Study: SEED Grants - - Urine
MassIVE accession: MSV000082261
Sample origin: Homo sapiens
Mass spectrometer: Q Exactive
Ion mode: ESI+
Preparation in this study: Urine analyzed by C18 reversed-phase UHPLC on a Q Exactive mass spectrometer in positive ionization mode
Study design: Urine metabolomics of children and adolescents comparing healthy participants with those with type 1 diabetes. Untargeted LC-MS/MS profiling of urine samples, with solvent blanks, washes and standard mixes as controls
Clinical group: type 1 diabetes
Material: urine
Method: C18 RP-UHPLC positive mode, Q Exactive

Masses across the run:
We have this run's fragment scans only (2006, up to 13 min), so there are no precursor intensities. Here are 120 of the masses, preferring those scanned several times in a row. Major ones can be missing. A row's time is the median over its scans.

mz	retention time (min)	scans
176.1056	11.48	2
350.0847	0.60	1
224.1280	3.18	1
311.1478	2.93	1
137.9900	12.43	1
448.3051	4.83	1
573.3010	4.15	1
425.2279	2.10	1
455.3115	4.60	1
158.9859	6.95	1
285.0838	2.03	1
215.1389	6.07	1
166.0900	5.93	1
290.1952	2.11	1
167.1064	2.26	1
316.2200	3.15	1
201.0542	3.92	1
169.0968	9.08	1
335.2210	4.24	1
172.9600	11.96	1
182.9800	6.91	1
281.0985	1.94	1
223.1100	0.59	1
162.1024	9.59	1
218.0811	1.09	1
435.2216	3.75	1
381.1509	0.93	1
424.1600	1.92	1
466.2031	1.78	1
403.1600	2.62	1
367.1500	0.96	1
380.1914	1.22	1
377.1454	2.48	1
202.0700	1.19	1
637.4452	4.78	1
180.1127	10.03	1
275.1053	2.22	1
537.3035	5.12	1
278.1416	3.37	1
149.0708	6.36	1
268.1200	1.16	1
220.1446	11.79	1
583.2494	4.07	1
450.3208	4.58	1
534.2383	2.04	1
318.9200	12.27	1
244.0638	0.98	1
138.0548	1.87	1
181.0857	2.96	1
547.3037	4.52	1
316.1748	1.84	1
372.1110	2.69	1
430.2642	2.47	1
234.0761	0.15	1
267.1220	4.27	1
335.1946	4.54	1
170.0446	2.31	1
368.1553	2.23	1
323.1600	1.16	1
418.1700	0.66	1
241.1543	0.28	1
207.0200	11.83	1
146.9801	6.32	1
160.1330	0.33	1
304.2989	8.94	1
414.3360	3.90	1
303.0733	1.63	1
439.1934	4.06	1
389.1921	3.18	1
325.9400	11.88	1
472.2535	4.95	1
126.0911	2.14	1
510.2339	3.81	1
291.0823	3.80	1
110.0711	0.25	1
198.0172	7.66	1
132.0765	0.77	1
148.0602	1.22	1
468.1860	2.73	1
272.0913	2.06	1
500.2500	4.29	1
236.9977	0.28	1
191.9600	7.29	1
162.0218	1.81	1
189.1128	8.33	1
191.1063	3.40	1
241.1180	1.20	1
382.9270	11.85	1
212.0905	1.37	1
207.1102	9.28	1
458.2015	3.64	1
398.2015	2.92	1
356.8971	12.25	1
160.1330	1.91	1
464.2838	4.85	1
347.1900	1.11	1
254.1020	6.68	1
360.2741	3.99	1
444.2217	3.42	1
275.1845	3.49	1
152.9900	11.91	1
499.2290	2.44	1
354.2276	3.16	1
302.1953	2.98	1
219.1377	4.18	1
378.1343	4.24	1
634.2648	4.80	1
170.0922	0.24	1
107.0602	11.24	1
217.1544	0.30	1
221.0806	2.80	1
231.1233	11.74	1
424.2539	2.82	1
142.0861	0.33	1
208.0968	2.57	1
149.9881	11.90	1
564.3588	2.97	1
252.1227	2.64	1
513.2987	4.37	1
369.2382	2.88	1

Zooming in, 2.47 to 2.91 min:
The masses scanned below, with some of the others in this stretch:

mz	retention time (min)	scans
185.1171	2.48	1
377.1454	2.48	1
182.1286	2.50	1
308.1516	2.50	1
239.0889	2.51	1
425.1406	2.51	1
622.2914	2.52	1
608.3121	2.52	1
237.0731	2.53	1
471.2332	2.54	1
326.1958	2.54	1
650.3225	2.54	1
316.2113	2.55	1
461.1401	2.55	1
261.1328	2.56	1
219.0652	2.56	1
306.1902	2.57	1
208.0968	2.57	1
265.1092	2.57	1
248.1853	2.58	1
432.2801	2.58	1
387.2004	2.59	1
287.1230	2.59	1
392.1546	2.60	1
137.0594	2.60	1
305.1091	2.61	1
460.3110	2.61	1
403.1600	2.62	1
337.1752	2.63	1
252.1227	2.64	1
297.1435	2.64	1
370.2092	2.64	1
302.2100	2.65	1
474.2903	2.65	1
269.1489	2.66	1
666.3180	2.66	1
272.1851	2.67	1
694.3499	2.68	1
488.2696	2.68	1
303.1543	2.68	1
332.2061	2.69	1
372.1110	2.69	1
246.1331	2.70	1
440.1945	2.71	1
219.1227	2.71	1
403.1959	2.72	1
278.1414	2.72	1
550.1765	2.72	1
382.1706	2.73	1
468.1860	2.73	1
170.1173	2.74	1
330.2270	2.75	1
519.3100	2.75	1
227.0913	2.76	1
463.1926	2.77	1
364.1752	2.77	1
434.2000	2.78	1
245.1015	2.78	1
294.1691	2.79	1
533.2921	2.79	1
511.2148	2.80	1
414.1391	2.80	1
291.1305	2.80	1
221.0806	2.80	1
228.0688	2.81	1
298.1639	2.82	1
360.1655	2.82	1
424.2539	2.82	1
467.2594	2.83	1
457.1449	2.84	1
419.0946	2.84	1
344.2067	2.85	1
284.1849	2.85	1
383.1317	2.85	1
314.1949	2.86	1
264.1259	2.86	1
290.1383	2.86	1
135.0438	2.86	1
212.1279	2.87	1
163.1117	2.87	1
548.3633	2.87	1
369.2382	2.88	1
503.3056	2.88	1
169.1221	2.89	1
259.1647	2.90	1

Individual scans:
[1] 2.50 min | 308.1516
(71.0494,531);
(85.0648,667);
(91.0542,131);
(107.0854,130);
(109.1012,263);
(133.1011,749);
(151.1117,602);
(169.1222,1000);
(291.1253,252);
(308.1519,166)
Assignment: Ion formula C13H26NO5S+; adduct and structure open. Estimated probability 0.98. Likely class: Carboxylic acids and derivatives.
Peaks:
  71.0494 C4H7O+
  85.0648 C5H9O+
  91.0542 C7H7+
  107.0854 C8H11+
  109.1012 C8H13+
  133.1011 C10H13+
  151.1117 C10H15O+
  169.1222 C10H17O2+
  291.1253 C13H23O5S+
  308.1519 precursor

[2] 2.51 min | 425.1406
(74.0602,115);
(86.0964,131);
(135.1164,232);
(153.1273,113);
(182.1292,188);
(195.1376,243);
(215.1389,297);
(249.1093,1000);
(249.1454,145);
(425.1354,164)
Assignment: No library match. Formula: undetermined. Neutral losses: C6H8O6 to 249.1093. Fragments with one fitting formula: 153.1273 C10H17O+, 135.1164 C10H15+, 86.0964 C5H12N+, 74.0602 C3H8NO+.

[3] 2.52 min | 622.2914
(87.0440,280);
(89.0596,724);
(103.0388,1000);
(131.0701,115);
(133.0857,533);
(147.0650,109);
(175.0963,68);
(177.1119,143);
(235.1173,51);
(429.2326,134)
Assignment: Likely formula C24H44O17 ([M+NH4]+, ion C24H48NO17+). Estimated probability 0.97. Likely class: Organooxygen compounds.
Candidates for C24H44O17 [M+NH4]+, with the chance of each:
  O=C(COCCOCCOCCOCCOCCOCCOCCOCCO)OC1OC(C(=O)O)C(O)C(O)C1O (in silico): 14%
  none of these: 86%
Peaks:
  87.0440 C4H7O2+
  89.0596 C4H9O2+
  103.0388 C4H7O3+
  131.0701 C6H11O3+
  133.0857 C6H13O3+
  147.0650 C6H11O4+
  175.0963 C8H15O4+
  177.1119 C8H17O4+
  235.1173 C10H19O6+
  429.2326 C18H37O11+

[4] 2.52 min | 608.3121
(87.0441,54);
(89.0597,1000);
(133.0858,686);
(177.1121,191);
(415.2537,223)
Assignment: Likely formula C24H46O16 ([M+NH4]+, ion C24H50NO16+). Estimated probability 0.95. Likely class: Organooxygen compounds.
Candidates for C24H46O16 [M+NH4]+, with the chance of each:
  O=C(O)C1OC(OCCOCCOCCOCCOCCOCCOCCOCCOCCO)C(O)C(O)C1O (in silico): 12%
  none of these: 88%
Peaks:
  87.0441 C4H7O2+
  89.0597 C4H9O2+
  133.0858 C6H13O3+
  177.1121 C8H17O4+
  415.2537 C18H39O10+

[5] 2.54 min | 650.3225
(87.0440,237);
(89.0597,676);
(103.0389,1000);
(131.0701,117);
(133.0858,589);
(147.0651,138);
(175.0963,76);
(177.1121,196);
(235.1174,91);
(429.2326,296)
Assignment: Best ion formula, uncertain: C26H52NO17+. Estimated probability 0.51.
Peaks:
  87.0440 C4H7O2+
  89.0597 C4H9O2+
  103.0389 C4H7O3+
  131.0701 C6H11O3+
  133.0858 C6H13O3+
  147.0651 C6H11O4+
  175.0963 C8H15O4+
  177.1121 C8H17O4+
  235.1174 C10H19O6+
  429.2326 C18H37O11+

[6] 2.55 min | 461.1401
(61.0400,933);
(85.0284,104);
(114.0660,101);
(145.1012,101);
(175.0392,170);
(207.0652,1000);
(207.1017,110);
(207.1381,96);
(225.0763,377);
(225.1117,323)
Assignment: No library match. Ranked ion formulas (unconfirmed): C18H25N2O12+ 0.37. Fragments with one fitting formula: 145.1012 C11H13+, 114.0660 C4H8N3O+, 85.0284 C4H5O2+.

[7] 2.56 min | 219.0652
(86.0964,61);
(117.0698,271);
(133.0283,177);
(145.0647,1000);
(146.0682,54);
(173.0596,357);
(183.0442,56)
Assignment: Likely formula C12H10O4 ([M+H]+, ion C12H11O4+). Estimated probability 0.96.
Peaks:
  117.0698 C9H9+
  133.0283 C8H5O2+
  145.0647 C10H9O+
  173.0596 C11H9O2+
  183.0442 C12H7O2+

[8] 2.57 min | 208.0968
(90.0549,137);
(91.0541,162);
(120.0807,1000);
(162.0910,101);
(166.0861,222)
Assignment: Likely formula C11H13NO3 ([M+H]+, ion C11H14NO3+). Estimated probability 0.98. Likely class: Carboxylic acids and derivatives.
Candidates for C11H13NO3 [M+H]+, with the chance of each:
  N-acetylphenylalanine, CC(=O)NC(Cc1ccccc1)C(=O)O: 26%
  none of these: 74%
Peaks:
  90.0549 C3H8NO2+
  91.0541 C7H7+
  120.0807 C8H10N+
  162.0910 C10H12NO+
  166.0861 C9H12NO2+

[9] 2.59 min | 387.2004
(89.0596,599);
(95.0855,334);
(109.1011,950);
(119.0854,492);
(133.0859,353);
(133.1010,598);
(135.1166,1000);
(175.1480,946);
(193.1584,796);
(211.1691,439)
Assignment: Likely formula C19H30O8 ([M+H]+, ion C19H31O8+). Estimated probability 0.93.
Peaks:
  89.0596 C4H9O2+
  95.0855 C7H11+
  109.1011 C8H13+
  119.0854 C9H11+
  133.0859 C6H13O3+
  133.1010 C10H13+
  135.1166 C10H15+
  175.1480 C13H19+
  193.1584 C13H21O+
  211.1691 C13H23O2+

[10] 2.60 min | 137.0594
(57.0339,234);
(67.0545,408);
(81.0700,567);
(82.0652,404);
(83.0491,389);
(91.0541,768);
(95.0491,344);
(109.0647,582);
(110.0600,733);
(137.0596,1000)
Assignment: Ion formula C8H9O2+; adduct and structure open. Possibly formed in the source. Estimated probability 1.00.
Peaks:
  57.0339 C3H5O+
  67.0545 C5H7+
  81.0700 C6H9+
  83.0491 C5H7O+
  91.0541 C7H7+
  95.0491 C6H7O+
  109.0647 C7H9O+
  137.0596 precursor

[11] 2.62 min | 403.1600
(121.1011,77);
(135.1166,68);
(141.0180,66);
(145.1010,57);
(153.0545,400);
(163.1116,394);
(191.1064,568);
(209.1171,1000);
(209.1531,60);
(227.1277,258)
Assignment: Likely formula C18H26O10 ([M+H]+, ion C18H27O10+). Estimated probability 0.96.
Peaks:
  121.1011 C9H13+
  135.1166 C10H15+
  141.0180 C6H5O4+
  145.1010 C11H13+
  153.0545 C8H9O3+
  163.1116 C11H15O+
  191.1064 C12H15O2+
  209.1171 C12H17O3+
  209.1531 C13H21O2+
  227.1277 C12H19O4+

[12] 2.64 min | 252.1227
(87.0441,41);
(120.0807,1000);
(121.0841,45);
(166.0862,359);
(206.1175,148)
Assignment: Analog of 3-hydroxypentanoyl phenylalanine (CCC(O)CC(=O)NC(Cc1ccccc1)C(=O)O); mass difference -14.0157, -CH2. Likely C13H17NO4, observed as [M+H]+. Suggests one CH2 fewer (demethylated form or lower homolog).
Peaks:
  87.0441 C4H7O2+
  120.0807 C8H10N+
  166.0862 C9H12NO2+
  206.1175 C12H16NO2+

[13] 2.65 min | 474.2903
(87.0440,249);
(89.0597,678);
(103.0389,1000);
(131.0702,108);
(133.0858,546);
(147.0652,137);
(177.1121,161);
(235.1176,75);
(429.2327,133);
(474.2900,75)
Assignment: Likely formula C20H40O11 ([M+NH4]+, ion C20H44NO11+). Estimated probability 0.98.
Candidates for C20H40O11 [M+NH4]+, with the chance of each:
  CCOC(=O)COCCOCCOCCOCCOCCOCCOCCOCCO (in silico): 19%
  none of these: 81%
Peaks:
  87.0440 C4H7O2+
  89.0597 C4H9O2+
  103.0389 C4H7O3+
  131.0702 C6H11O3+
  133.0858 C6H13O3+
  147.0652 C6H11O4+
  177.1121 C8H17O4+
  235.1176 C10H19O6+
  429.2327 C18H37O11+
  474.2900 precursor

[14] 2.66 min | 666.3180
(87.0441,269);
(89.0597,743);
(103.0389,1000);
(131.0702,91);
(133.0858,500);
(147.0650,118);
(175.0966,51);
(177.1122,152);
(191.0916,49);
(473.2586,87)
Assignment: Likely formula C26H48O18 ([M+NH4]+, ion C26H52NO18+). Estimated probability 0.96. Likely class: Organooxygen compounds.
Candidates for C26H48O18 [M+NH4]+, with the chance of each:
  O=C(COCCOCCOCCOCCOCCOCCOCCOCCOCCO)OC1OC(C(=O)O)C(O)C(O)C1O (in silico): 9%
  O=C(O)COCCOCCOCCOCCOCCOCCOCCOCCOCCOC1OC(C(=O)O)C(O)C(O)C1O (in silico): 4%
  none of these: 87%
Peaks:
  87.0441 C4H7O2+
  89.0597 C4H9O2+
  103.0389 C4H7O3+
  131.0702 C6H11O3+
  133.0858 C6H13O3+
  147.0650 C6H11O4+
  175.0966 C8H15O4+
  177.1122 C8H17O4+
  191.0916 C8H15O5+
  473.2586 C20H41O12+

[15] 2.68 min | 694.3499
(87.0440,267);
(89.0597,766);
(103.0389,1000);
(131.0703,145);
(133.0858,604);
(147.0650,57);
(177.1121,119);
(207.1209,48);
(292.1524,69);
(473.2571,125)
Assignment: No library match. Formula: undetermined. Fragments with one fitting formula: 147.0650 C6H11O4+, 133.0858 C6H13O3+, 131.0703 C6H11O3+, 103.0389 C4H7O3+, 89.0597 C4H9O2+, 87.0440 C4H7O2+. Often a marker: 133.0858 (polyethylene glycol unit), 89.0597 (polyethylene glycol unit); isomers are possible.

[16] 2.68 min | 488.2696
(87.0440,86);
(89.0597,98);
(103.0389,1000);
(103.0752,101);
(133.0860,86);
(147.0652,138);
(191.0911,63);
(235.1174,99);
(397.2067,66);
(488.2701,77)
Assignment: Likely formula C20H38O12 ([M+NH4]+, ion C20H42NO12+). Estimated probability 0.90. Likely class: Carboxylic acids and derivatives.
Candidates for C20H38O12 [M+NH4]+, with the chance of each:
  CCOC(=O)COCCOCCOCCOCCOCCOCCOCCOCC(=O)O (in silico): 15%
  COC(=O)CCOCCOCCOCCOCCOCCOCCOCCOCC(=O)O: 13%
  COC(=O)COCCOCCOCCOCCOCCOCCOCCOCC(=O)OC: 4%
  CC(=O)OCCOCCOCCOCCOCCOCCOCCOCCOCC(=O)O: 3%
  none of these: 65%
Peaks:
  87.0440 C4H7O2+
  89.0597 C4H9O2+
  103.0389 C4H7O3+
  103.0752 C5H11O2+
  133.0860 C6H13O3+
  147.0652 C6H11O4+
  191.0911 C8H15O5+
  235.1174 C10H19O6+
  397.2067 C17H33O10+
  488.2701 precursor

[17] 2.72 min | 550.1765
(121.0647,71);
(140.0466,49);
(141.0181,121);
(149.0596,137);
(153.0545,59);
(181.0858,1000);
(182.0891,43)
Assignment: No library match. Ranked ion formulas (unconfirmed): C22H32NO15+ 0.86. If C22H32NO15+: fragment formulas: 181.0858 C10H13O3+, 153.0545 C8H9O3+, 149.0596 C9H9O2+, 141.0181 C6H5O4+, 121.0647 C8H9O+.

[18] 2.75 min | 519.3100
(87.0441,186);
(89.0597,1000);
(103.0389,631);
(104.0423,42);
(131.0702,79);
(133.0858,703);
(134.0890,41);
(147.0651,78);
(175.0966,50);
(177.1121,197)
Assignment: Likely formula C21H43NO12 ([M+NH4]+, ion C21H47N2O12+). Estimated probability 0.75.
Candidates for C21H43NO12 [M+NH4]+, with the chance of each:
  NC(=O)OCCOCCOCCOCCOCCOCCOCCOCCOCCOCCO (in silico): 22%
  none of these: 78%
Peaks:
  87.0441 C4H7O2+
  89.0597 C4H9O2+
  103.0389 C4H7O3+
  131.0702 C6H11O3+
  133.0858 C6H13O3+
  147.0651 C6H11O4+
  175.0966 C8H15O4+
  177.1121 C8H17O4+

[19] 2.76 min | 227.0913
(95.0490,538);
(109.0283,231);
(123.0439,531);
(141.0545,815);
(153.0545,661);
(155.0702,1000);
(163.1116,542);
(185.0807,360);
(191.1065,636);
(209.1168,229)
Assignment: Ion formula C11H15O5+; adduct and structure open. Estimated probability 0.98.
Peaks:
  95.0490 C6H7O+
  109.0283 C6H5O2+
  123.0439 C7H7O2+
  141.0545 C7H9O3+
  153.0545 C8H9O3+
  155.0702 C8H11O3+
  185.0807 C9H13O4+

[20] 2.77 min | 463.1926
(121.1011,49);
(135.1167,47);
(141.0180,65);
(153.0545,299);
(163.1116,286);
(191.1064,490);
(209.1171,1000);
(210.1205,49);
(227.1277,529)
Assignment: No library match. Ranked ion formulas (unconfirmed): C19H31N2O11+ 0.17. Fragments with one fitting formula: 163.1116 C11H15O+, 153.0545 C8H9O3+, 141.0180 C6H5O4+.

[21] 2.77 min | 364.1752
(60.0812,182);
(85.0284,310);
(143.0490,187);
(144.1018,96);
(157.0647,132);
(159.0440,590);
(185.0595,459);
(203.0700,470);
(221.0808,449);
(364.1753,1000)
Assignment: Likely formula C19H25NO6 ([M+H]+, ion C19H26NO6+). Estimated probability 0.97.
Peaks:
  60.0812 C3H10N+
  85.0284 C4H5O2+
  143.0490 C10H7O+
  144.1018 C7H14NO2+
  157.0647 C11H9O+
  159.0440 C10H7O2+
  185.0595 C12H9O2+
  203.0700 C12H11O3+
  221.0808 C12H13O4+
  364.1753 precursor

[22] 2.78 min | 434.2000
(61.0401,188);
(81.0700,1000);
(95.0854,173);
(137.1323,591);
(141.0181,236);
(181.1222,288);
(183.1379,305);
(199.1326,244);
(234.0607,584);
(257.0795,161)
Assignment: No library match. Ranked ion formulas (unconfirmed): C19H32NO10+ 0.77. If C19H32NO10+: fragments: 234.0607 C8H12NO7+, 199.1326 C11H19O3+, 183.1379 C11H19O2+, 181.1222 C11H17O2+, 141.0181 C6H5O4+, 137.1323 C10H17+, 95.0854 C7H11+, 81.0700 C6H9+.

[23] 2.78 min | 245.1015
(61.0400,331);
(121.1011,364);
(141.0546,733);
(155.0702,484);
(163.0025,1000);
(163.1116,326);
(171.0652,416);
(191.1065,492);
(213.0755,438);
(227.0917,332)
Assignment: Ion formula C11H17O6+; adduct and structure open. Estimated probability 0.98.
Peaks:
  121.1011 C9H13+
  141.0546 C7H9O3+
  155.0702 C8H11O3+
  171.0652 C8H11O4+
  213.0755 C10H13O5+
  227.0917 C11H15O5+

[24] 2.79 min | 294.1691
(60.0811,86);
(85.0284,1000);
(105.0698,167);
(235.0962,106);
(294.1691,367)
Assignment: Ion formula C16H24NO4+; adduct and structure open. Estimated probability 1.00. Likely class: Fatty Acyls.
Peaks:
  60.0811 C3H10N+
  85.0284 C4H5O2+
  105.0698 C8H9+
  235.0962 C13H15O4+
  294.1691 precursor

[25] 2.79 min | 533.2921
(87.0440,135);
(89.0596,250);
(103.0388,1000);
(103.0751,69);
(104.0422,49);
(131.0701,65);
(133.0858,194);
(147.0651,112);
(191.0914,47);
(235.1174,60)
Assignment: Best ion formula, uncertain: C24H46NaO11+. The call may need more than this one scan. Estimated probability 0.54.
Candidates for C24H46O11 [M+Na]+, with the chance of each:
  CCCCCCCC(=O)OCCOCCOCCOCCOCCOCCOCCOCC(=O)O: 12%
  CCCCC(CC)C(=O)OCCOCCOCCOCCOCCOCCOCCOCC(=O)O: 6%
  none of these: 82%
Peaks:
  87.0440 C4H7O2+
  89.0596 C4H9O2+
  103.0388 C4H7O3+
  103.0751 C5H11O2+
  131.0701 C6H11O3+
  133.0858 C6H13O3+
  147.0651 C6H11O4+
  191.0914 C8H15O5+
  235.1174 C10H19O6+

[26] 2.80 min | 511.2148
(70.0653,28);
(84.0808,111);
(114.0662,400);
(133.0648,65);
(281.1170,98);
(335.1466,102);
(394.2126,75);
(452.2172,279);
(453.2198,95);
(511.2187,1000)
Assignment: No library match. Formula: undetermined. Fragments with one fitting formula: 114.0662 C4H8N3O+, 84.0808 C5H10N+, 70.0653 C4H8N+. Often a marker: 84.0808 (lysine or pipecolate immonium); isomers are possible.

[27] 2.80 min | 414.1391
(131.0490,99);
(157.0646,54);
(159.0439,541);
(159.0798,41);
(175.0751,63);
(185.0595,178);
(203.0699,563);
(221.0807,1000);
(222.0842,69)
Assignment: Likely formula C18H20O10 ([M+NH4]+, ion C18H24NO10+). Estimated probability 0.99.
Candidates for C18H20O10 [M+NH4]+, with the chance of each:
  O=C(CCCC1OC(=O)c2ccccc21)OC1OC(C(=O)O)C(O)C(O)C1O: 44%
  none of these: 56%
Peaks:
  131.0490 C9H7O+
  157.0646 C11H9O+
  159.0439 C10H7O2+
  159.0798 C11H11O+
  175.0751 C11H11O2+
  185.0595 C12H9O2+
  203.0699 C12H11O3+
  221.0807 C12H13O4+

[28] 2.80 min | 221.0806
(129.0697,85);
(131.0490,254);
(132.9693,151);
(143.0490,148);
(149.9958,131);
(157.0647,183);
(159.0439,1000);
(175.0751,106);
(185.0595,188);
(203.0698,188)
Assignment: Ion formula C12H13O4+; adduct and structure open. Estimated probability 1.00.
Peaks:
  129.0697 C10H9+
  131.0490 C9H7O+
  143.0490 C10H7O+
  157.0647 C11H9O+
  159.0439 C10H7O2+
  175.0751 C11H11O2+
  185.0595 C12H9O2+
  203.0698 C12H11O3+

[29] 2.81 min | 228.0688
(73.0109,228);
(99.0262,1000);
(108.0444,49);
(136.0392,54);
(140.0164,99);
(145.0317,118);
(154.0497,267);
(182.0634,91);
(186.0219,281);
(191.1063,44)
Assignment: Ion formula C10H14NO3S+; adduct and structure open. Estimated probability 0.95. Likely class: Carboxylic acids and derivatives.
Peaks:
  73.0109 C3H5S+
  99.0262 C5H7S+
  108.0444 C6H6NO+
  136.0392 C7H6NO2+
  140.0164 C6H6NOS+
  145.0317 C6H9O2S+
  154.0497 C7H8NO3+
  182.0634 C9H12NOS+
  186.0219 C7H8NO3S+

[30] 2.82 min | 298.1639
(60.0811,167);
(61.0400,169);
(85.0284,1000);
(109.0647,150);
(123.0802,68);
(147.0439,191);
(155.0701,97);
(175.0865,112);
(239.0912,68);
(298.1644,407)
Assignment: Ion formula C15H24NO5+; adduct and structure open. Another ion of the same compound would help confirm this. Estimated probability 0.91.
Peaks:
  60.0811 C3H10N+
  85.0284 C4H5O2+
  109.0647 C7H9O+
  123.0802 C8H11O+
  147.0439 C9H7O2+
  155.0701 C8H11O3+
  239.0912 C12H15O5+
  298.1644 precursor

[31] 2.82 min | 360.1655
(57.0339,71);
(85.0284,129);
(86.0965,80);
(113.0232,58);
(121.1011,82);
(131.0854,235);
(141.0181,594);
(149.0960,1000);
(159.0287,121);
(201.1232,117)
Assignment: Likely formula C16H22O8 ([M+NH4]+, ion C16H26NO8+). Estimated probability 0.96. Likely class: Organooxygen compounds.
Peaks:
  57.0339 C3H5O+
  85.0284 C4H5O2+
  113.0232 C5H5O3+
  121.1011 C9H13+
  131.0854 C10H11+
  141.0181 C6H5O4+
  149.0960 C10H13O+
  159.0287 C6H7O5+

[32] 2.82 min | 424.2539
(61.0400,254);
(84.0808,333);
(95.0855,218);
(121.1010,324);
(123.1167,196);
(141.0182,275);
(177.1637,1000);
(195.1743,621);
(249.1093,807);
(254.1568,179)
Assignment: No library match. Formula: undetermined. Fragments with one fitting formula: 141.0182 C6H5O4+, 123.1167 C9H15+, 121.1010 C9H13+, 95.0855 C7H11+, 84.0808 C5H10N+. Often a marker: 84.0808 (lysine or pipecolate immonium); isomers are possible.

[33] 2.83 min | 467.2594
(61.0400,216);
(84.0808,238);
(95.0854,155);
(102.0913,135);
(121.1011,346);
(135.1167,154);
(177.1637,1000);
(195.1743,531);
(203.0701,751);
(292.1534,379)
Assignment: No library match. Formula: undetermined. Fragments with one fitting formula: 135.1167 C10H15+, 121.1011 C9H13+, 102.0913 C5H12NO+, 95.0854 C7H11+, 84.0808 C5H10N+. Often a marker: 84.0808 (lysine or pipecolate immonium); isomers are possible.

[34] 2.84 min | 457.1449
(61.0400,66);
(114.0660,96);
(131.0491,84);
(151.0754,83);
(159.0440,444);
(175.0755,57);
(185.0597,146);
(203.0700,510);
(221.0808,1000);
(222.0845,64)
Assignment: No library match. Formula: undetermined. Fragments with one fitting formula: 151.0754 C9H11O2+, 114.0660 C4H8N3O+.

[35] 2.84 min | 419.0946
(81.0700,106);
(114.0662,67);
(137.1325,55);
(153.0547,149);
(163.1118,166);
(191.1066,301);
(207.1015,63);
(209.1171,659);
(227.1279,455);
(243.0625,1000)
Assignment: Appears at about the same time as scan 27, and together they fit one molecule, C18H20O10, as [M+NH4]+ there and [M+Na]+ here. That would make the ion C18H20NaO10+.
Peaks:
  81.0700 C6H9+
  137.1325 C10H17+
  153.0547 C8H9O3+
  163.1118 C11H15O+
  191.1066 C12H15O2+
  207.1015 C12H15O3+
  209.1171 C12H17O3+
  243.0625 C12H12NaO4+

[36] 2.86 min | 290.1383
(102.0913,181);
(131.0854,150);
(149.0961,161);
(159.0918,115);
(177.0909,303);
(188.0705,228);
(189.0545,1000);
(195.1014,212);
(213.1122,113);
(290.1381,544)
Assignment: Ion formula C16H20NO4+; adduct and structure open. Estimated probability 0.99.
Peaks:
  102.0913 C5H12NO+
  131.0854 C10H11+
  149.0961 C10H13O+
  177.0909 C11H13O2+
  188.0705 C11H10NO2+
  189.0545 C11H9O3+
  195.1014 C11H15O3+
  213.1122 C11H17O4+
  290.1381 precursor

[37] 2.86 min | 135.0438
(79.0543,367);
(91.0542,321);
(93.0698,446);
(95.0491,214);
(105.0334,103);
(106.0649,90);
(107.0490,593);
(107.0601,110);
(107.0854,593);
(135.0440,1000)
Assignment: Ion formula C8H7O2+; adduct and structure open. Estimated probability 1.00.
Peaks:
  79.0543 C6H7+
  91.0542 C7H7+
  105.0334 C7H5O+
  107.0490 C7H7O+
  135.0440 precursor

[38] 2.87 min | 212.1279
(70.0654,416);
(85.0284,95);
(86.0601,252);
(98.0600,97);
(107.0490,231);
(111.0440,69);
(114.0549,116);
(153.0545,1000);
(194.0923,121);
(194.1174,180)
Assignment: Ion formula C11H18NO3+; adduct and structure open. Estimated probability 1.00.
Peaks:
  70.0654 C4H8N+
  85.0284 C4H5O2+
  86.0601 C4H8NO+
  98.0600 C5H8NO+
  107.0490 C7H7O+
  111.0440 C6H7O2+
  114.0549 C5H8NO2+
  153.0545 C8H9O3+
  194.1174 C11H16NO2+

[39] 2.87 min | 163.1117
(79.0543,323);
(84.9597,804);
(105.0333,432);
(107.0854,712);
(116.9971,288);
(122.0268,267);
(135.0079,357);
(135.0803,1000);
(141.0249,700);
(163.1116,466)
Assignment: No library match. Formula: undetermined. Neutral losses: C2H4 to 135.0803. Fragments with one fitting formula: 135.0803 C9H11O+, 107.0854 C8H11+, 79.0543 C6H7+.

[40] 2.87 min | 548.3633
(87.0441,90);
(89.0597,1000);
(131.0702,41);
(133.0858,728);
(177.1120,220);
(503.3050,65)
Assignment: Likely formula C24H50O12 ([M+NH4]+, ion C24H54NO12+). Estimated probability 0.95. Likely class: Organooxygen compounds.
Candidates for C24H50O12 [M+NH4]+, with the chance of each:
  CCOCCOCCOCCOCCOCCOCCOCCOCCOCCOCCOCCO (in silico): 13%
  none of these: 87%
Peaks:
  87.0441 C4H7O2+
  89.0597 C4H9O2+
  131.0702 C6H11O3+
  133.0858 C6H13O3+
  177.1120 C8H17O4+
  503.3050 C22H47O12+

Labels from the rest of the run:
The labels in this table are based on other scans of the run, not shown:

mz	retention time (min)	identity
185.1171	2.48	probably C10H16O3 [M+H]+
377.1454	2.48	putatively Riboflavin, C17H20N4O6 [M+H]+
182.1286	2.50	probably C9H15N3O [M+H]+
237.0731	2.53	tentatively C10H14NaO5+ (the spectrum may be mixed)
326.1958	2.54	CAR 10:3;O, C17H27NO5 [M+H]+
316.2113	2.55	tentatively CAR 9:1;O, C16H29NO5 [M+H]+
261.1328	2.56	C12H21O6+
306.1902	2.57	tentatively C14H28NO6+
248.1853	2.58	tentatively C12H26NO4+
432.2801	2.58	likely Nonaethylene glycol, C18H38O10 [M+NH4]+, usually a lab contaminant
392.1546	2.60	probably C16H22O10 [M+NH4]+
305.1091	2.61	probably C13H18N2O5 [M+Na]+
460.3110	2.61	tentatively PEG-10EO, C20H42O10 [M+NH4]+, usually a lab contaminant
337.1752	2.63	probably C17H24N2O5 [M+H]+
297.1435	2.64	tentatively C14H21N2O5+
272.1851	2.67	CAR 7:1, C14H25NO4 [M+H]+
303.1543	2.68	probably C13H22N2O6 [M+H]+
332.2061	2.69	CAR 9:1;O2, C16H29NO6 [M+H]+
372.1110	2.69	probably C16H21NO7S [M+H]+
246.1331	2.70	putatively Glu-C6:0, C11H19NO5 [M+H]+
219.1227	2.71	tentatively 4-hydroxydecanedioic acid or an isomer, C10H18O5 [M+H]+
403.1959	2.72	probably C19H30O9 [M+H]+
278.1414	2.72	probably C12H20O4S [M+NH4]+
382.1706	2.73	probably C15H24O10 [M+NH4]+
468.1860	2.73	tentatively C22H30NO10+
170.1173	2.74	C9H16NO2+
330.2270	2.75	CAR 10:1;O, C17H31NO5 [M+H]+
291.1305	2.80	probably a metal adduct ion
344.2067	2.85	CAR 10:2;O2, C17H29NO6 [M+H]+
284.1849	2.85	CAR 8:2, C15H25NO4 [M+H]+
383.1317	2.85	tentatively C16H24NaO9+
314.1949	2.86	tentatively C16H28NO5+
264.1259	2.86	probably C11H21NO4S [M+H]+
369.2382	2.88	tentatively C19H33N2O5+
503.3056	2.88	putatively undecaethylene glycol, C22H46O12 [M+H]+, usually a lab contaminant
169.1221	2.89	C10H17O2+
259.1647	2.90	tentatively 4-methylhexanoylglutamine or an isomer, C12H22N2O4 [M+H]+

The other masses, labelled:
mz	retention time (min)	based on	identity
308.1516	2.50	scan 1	C13H26NO5S+
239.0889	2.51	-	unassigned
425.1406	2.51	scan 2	unassigned
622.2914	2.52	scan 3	probably C24H44O17 [M+NH4]+
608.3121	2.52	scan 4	probably C24H46O16 [M+NH4]+
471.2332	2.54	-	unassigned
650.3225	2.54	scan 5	tentatively C26H52NO17+
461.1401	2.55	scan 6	unassigned
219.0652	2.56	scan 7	probably C12H10O4 [M+H]+
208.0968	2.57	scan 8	probably C11H13NO3 [M+H]+
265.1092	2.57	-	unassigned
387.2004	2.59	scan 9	probably C19H30O8 [M+H]+
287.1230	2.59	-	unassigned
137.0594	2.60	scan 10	C8H9O2+
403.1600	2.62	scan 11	probably C18H26O10 [M+H]+
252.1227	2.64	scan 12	probably C13H17NO4 [M+H]+
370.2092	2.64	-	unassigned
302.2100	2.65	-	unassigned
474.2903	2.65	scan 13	probably C20H40O11 [M+NH4]+
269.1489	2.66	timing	probably [M+NH4]+ of the molecule that gives 252.1227 (C13H17NO4)
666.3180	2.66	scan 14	probably C26H48O18 [M+NH4]+
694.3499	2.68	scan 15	unassigned
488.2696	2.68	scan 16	probably C20H38O12 [M+NH4]+
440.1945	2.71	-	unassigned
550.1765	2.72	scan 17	unassigned
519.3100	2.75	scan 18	probably C21H43NO12 [M+NH4]+
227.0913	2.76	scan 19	C11H15O5+
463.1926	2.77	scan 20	unassigned
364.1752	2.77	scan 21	probably C19H25NO6 [M+H]+
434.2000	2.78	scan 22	unassigned
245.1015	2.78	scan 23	C11H17O6+
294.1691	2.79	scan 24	C16H24NO4+
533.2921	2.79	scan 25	tentatively C24H46NaO11+
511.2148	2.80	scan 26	unassigned
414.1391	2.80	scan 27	probably C18H20O10 [M+NH4]+
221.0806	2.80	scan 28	C12H13O4+
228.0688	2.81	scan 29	C10H14NO3S+
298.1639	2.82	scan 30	probably C15H24NO5+
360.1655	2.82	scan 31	probably C16H22O8 [M+NH4]+
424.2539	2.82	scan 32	unassigned
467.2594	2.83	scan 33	unassigned
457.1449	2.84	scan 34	unassigned
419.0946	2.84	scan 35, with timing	probably [M+Na]+ of the molecule that gives 414.1391 (C18H20O10)
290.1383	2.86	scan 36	C16H20NO4+
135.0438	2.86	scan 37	C8H7O2+
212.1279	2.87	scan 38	C11H18NO3+
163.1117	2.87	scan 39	unassigned
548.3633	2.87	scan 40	probably C24H50O12 [M+NH4]+, in a PEG-type series, so probably a contaminant

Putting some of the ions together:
- At 2.64 min, 2 masses probably come from one molecule, C13H17NO4: 252.1227 [M+H]+ and 269.1489 [M+NH4]+.
- At 2.80 min, 2 masses probably come from one molecule, C18H20O10: 414.1391 [M+NH4]+ and 419.0946 [M+Na]+.